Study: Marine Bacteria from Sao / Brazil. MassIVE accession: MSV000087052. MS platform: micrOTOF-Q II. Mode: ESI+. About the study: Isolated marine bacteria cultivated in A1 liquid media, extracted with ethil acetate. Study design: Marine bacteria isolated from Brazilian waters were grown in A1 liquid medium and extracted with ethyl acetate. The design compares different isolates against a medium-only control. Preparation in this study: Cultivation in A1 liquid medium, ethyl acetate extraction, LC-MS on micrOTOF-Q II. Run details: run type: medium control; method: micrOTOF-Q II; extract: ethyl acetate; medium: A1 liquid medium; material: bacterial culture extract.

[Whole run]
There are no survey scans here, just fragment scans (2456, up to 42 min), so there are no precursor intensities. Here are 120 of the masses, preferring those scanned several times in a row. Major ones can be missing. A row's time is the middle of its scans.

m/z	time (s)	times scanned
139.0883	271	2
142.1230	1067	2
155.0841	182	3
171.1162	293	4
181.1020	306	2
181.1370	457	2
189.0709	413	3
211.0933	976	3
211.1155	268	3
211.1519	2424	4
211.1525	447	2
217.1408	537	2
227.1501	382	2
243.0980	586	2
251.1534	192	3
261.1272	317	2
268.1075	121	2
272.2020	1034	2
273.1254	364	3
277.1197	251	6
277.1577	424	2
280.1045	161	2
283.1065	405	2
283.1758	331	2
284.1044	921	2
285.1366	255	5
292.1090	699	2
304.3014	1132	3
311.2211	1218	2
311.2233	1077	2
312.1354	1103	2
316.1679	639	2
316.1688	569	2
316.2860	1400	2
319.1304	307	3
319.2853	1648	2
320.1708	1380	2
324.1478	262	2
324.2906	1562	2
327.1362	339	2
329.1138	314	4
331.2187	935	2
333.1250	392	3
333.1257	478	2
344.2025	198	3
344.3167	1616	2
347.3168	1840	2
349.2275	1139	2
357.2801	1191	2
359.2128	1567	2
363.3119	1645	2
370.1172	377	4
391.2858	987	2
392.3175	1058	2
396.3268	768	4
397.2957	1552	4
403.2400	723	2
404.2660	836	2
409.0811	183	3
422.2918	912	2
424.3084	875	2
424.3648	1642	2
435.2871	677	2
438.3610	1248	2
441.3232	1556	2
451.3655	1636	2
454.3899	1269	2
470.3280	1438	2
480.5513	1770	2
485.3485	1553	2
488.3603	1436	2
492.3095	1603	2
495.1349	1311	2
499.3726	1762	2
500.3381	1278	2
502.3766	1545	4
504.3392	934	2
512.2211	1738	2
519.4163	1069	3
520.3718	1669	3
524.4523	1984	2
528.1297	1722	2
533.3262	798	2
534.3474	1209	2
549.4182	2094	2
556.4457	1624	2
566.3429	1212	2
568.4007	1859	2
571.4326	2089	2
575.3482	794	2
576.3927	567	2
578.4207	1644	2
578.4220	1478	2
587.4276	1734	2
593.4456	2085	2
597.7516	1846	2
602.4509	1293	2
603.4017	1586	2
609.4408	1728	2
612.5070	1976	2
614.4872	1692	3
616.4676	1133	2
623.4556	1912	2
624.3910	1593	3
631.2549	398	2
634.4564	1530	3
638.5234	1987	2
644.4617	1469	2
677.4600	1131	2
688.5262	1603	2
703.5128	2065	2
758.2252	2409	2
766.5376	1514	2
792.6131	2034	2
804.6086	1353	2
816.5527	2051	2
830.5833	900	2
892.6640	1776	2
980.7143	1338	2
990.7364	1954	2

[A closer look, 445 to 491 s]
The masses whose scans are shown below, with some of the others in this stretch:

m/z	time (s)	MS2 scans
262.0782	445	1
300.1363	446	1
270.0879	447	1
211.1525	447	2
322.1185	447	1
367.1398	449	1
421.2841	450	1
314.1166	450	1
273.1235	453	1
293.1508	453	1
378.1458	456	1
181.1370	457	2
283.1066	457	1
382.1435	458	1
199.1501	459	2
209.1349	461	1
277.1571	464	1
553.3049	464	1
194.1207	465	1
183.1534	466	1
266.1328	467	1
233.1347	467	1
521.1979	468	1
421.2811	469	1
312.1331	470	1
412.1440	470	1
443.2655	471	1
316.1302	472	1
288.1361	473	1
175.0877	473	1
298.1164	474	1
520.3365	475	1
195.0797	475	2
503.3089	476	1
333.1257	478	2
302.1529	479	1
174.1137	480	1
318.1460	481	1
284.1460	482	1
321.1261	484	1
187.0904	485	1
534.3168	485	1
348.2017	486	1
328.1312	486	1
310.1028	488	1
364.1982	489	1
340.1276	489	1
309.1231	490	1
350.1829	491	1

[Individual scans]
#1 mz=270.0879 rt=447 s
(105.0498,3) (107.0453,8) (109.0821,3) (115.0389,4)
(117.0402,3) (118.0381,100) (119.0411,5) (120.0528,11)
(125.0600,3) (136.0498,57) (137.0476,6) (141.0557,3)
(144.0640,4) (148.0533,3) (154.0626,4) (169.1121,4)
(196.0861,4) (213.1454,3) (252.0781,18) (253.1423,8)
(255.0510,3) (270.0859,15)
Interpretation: Tentative formulas, best first: C14H12N3O3+, score 0.86. The first would be C14H11N3O3 as [M+H]+. If C14H12N3O3+: fragment formulas: 196.0861 C12H10N3+, 136.0498 C6H6N3O+, 118.0381 C6H4N3+.

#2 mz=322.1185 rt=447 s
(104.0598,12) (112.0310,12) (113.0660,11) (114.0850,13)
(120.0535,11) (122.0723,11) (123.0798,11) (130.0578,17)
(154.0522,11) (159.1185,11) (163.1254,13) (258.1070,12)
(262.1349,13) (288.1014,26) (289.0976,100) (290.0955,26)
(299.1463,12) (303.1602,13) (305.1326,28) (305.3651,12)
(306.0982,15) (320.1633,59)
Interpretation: The ion is C16H17N3NaO3+. Another ion of the same compound would help confirm this.

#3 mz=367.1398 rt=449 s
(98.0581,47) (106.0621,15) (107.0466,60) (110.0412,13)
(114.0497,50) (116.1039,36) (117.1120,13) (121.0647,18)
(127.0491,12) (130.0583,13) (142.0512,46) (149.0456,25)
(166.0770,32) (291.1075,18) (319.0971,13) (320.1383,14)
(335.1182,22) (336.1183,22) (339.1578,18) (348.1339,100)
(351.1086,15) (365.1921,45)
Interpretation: Fragments with one fitting formula: 117.1120 C4H13N4+.

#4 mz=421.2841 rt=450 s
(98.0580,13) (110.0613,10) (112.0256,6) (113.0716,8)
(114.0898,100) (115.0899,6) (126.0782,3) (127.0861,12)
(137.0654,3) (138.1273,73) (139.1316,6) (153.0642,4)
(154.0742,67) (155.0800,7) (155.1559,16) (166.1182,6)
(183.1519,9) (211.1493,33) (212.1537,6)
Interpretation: Ion formula probably C22H37N4O4+. (p = 0.65).
Peaks:
m/z 113.0716 C5H9N2O+
m/z 114.0898 C6H12NO+
m/z 127.0861 C6H11N2O+
m/z 138.1273 C9H16N+
m/z 153.0642 C7H9N2O2+
m/z 166.1182 C5H16N3O3+

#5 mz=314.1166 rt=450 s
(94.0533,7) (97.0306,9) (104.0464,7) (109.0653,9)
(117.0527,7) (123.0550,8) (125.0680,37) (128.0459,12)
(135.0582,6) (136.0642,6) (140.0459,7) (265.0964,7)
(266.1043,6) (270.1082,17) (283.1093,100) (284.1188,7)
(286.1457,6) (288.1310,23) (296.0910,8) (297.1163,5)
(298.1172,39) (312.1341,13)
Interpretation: Fragments with one fitting formula: 117.0527 C5H9O3+, 109.0653 C7H9O+.

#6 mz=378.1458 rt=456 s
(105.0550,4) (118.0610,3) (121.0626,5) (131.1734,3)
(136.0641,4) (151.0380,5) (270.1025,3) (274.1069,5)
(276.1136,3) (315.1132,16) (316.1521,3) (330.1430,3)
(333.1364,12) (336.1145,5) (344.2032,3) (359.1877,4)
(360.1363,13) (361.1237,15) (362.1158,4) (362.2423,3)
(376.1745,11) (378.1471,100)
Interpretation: Unknown.

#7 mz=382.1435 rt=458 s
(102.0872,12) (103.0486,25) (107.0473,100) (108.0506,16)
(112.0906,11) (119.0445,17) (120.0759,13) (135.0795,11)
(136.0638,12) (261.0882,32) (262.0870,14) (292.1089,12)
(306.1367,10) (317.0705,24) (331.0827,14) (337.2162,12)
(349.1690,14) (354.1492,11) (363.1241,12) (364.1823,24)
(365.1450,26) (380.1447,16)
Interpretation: Fragments with one fitting formula: 103.0486 C3H7N2O2+.

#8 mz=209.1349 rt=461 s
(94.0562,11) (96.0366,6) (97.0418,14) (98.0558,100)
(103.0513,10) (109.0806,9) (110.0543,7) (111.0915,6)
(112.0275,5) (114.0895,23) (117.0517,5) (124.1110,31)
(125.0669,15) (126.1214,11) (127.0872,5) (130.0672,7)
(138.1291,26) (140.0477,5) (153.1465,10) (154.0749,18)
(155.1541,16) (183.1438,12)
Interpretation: Unassigned.

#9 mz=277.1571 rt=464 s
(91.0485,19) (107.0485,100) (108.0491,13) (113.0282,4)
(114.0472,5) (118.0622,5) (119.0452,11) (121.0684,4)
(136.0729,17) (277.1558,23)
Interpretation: Likely Cyclo(Tyr-Leu), CC(C)CC1NC(=O)C(Cc2ccc(O)cc2)NC1=O or a close isomer (C15H20N2O3, [M+H]+). (p = 0.79). Likely class: Carboxylic acids and derivatives.
Possible structures for C15H20N2O3 [M+H]+ (probability):
Cyclo(Tyr-Leu), CC(C)CC1NC(=O)C(Cc2ccc(O)cc2)NC1=O (28%)
CCC(C)C1NC(=O)C(Cc2ccc(O)cc2)NC1=O (14%)
not listed (58%)
Peaks:
m/z 91.0485 C2H7N2O2+
m/z 107.0485 C7H7O+
m/z 119.0452 C3H7N2O3+
m/z 277.1558 C15H21N2O3+ (precursor)

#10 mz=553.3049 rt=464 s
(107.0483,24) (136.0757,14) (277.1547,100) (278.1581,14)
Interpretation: Appears at about the same time as scan 9, and the two masses fit one molecule, C15H20N2O3, as [M+H]+ there and [2M+H]+ here. [2M+H]+ of C15H20N2O3; a weak lead is Cyclo(Tyr-Leu), CC(C)CC1NC(=O)C(Cc2ccc(O)cc2)NC1=O or something close to it. (p = 0.51). Likely class: Carboxylic acids and derivatives. Another ion of the same compound would help confirm this.
Peaks:
m/z 107.0483 C7H7O+
m/z 136.0757 C8H10NO+

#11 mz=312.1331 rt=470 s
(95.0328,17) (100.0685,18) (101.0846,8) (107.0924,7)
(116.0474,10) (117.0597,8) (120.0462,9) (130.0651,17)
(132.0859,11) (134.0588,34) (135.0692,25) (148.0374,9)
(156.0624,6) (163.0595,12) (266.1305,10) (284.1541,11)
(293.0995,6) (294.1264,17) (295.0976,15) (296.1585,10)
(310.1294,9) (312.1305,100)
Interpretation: Fragments with one fitting formula: 130.0651 C9H8N+. Commonly read as 130.0651 (indole methylene), though other structures fit.

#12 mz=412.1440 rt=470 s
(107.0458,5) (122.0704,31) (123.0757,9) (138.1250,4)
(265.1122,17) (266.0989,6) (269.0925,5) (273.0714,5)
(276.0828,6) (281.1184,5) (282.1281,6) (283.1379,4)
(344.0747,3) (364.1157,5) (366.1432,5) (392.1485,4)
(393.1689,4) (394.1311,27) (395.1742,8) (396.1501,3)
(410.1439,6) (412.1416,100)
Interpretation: Precursor loses H2O to 394.1311, C5H8 to 344.0747.

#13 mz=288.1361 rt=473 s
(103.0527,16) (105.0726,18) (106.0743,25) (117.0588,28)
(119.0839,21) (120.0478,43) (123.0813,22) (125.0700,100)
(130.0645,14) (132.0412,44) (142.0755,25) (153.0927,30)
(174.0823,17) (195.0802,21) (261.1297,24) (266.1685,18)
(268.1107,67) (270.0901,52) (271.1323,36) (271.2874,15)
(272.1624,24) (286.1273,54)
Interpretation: Precursor loses C6H10O4 to 142.0755. Fragments with one fitting formula: 130.0645 C9H8N+, 123.0813 C8H11O+.

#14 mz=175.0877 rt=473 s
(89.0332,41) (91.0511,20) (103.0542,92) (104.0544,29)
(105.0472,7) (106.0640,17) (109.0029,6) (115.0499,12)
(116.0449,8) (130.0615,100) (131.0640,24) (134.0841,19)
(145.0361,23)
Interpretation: Likely formula C10H10N2O ([M+H]+, ion C10H11N2O+). Much of the strong signal is not assigned to this ion.

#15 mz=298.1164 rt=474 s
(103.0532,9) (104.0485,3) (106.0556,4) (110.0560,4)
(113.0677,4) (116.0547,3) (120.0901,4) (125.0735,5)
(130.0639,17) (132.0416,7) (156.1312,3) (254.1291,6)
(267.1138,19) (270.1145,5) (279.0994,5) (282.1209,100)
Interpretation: Unknown.

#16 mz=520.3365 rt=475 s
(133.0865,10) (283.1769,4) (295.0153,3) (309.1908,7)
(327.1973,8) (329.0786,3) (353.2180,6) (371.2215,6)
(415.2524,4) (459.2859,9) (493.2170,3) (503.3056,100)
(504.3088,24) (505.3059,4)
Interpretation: Ion formula probably C22H50NO12+. The call may need more than this one scan. (p = 0.58).
Possible structures for C22H46O12 [M+NH4]+ (probability):
undecaethylene glycol, OCCOCCOCCOCCOCCOCCOCCOCCOCCOCCOCCO (44%)
not listed (56%)
Peaks:
m/z 133.0865 C6H13O3+
m/z 327.1973 C14H31O8+
m/z 415.2524 C18H39O10+
m/z 503.3056 C22H47O12+ (loss of NH3)

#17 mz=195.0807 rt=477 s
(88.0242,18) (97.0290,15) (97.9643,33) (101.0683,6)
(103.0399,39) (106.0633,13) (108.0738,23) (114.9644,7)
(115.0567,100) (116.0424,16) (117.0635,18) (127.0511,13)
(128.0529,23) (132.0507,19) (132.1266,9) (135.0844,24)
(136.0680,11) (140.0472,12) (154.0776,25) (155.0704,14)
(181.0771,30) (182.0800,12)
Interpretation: Unknown.

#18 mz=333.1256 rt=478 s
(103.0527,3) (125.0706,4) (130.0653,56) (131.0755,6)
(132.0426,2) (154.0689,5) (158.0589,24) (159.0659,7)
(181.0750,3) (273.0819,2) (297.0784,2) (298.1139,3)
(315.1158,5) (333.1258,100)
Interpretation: Fragments with one fitting formula: 130.0653 C9H8N+. Commonly read as 130.0653 (indole methylene), though other structures fit. Tentative formulas, best first: C11H22N2NaO8+, score 0.24; C17H21N2O3S+, score 0.17.

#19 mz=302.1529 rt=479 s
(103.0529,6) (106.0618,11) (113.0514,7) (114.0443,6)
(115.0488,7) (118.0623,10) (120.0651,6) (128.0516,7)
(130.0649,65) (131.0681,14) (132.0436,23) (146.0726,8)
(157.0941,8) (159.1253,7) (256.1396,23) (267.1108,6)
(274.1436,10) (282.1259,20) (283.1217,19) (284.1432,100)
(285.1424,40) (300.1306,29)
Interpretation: Fragments with one fitting formula: 130.0649 C9H8N+, 120.0651 C4H10NO3+, 115.0488 C4H7N2O2+. Commonly read as 130.0649 (indole methylene), though other structures fit.

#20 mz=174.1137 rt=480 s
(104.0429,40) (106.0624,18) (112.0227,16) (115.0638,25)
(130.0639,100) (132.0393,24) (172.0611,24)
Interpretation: Likely formula C8H15NO3 ([M+H]+, ion C8H16NO3+).

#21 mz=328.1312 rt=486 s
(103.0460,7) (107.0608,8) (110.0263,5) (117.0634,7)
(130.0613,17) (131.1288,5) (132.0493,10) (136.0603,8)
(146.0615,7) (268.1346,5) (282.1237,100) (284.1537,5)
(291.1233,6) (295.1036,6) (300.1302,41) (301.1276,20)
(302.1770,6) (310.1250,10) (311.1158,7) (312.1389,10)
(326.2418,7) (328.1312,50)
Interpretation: Precursor loses CH2O2 to 282.1237. Tentative formulas, best first: C17H18N3O4+, score 0.37.

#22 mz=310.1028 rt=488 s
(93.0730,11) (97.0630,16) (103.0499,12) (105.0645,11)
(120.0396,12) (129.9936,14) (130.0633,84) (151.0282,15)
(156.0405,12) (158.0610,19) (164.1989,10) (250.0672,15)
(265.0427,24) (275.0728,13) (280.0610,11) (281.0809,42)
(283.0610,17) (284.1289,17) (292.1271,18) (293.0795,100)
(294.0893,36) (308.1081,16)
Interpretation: Precursor loses C2H7N to 265.0427. Fragments with one fitting formula: 105.0645 C3H9N2O2+.

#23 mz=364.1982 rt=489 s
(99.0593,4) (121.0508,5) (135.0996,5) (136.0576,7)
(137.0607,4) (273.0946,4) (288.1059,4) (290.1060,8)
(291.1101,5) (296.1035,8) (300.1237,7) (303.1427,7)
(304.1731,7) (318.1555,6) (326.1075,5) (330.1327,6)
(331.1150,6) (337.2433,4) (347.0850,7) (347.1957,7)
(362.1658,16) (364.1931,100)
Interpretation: Precursor loses C2H4O2 to 304.1731. Fragments with one fitting formula: 135.0996 C6H15O3+.

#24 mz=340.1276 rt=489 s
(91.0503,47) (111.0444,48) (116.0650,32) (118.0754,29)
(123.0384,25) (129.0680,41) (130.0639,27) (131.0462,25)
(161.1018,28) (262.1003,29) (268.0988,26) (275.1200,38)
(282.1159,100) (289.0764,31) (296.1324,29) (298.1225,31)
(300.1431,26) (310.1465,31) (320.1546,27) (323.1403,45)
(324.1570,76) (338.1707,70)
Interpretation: Precursor loses CO2 to 296.1324.

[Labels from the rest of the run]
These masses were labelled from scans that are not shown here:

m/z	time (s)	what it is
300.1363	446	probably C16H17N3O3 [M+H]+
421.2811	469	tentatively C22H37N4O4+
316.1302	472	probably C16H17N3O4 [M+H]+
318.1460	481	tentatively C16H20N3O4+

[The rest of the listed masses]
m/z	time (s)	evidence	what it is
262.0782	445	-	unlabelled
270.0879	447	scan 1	unlabelled
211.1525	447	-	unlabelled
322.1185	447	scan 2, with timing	probably [M+Na]+ of the molecule that gives 300.1363 (C16H17N3O3)
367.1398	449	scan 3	unlabelled
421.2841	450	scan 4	tentatively C22H37N4O4+
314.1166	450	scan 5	unlabelled
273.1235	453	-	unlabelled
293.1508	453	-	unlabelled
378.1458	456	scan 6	unlabelled
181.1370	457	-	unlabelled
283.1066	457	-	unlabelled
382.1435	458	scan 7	unlabelled
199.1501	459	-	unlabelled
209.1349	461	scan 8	unlabelled
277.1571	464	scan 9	likely Cyclo(Tyr-Leu) or an isomer, C15H20N2O3 [M+H]+
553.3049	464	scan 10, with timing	probably [2M+H]+ of the molecule that gives 277.1571 (likely Cyclo(Tyr-Leu) or an isomer)
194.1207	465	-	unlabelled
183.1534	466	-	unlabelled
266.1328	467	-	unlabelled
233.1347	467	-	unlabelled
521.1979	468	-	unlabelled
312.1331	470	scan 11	unlabelled
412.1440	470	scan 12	unlabelled
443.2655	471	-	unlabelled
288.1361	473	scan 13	unlabelled
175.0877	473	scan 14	probably C10H10N2O [M+H]+ (the spectrum may be mixed)
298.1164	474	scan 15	unlabelled
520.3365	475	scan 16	tentatively C22H50NO12+, in a PEG-type series, so probably a contaminant
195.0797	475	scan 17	unlabelled
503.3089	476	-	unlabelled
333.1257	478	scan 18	unlabelled
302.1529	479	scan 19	unlabelled
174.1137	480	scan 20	probably C8H15NO3 [M+H]+
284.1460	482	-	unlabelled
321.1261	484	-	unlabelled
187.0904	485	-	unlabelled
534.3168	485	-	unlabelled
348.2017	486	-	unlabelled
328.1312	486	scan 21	unlabelled
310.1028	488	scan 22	unlabelled
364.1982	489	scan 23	unlabelled
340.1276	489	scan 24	unlabelled
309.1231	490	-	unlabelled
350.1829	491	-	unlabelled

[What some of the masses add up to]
- At 446 s, 2 masses probably come from one molecule, C16H17N3O3: 300.1363 [M+H]+ and 322.1185 [M+Na]+.
- At 464 s, 2 masses probably come from one molecule, likely Cyclo(Tyr-Leu) or an isomer (C15H20N2O3): 277.1571 [M+H]+ and 553.3049 [2M+H]+.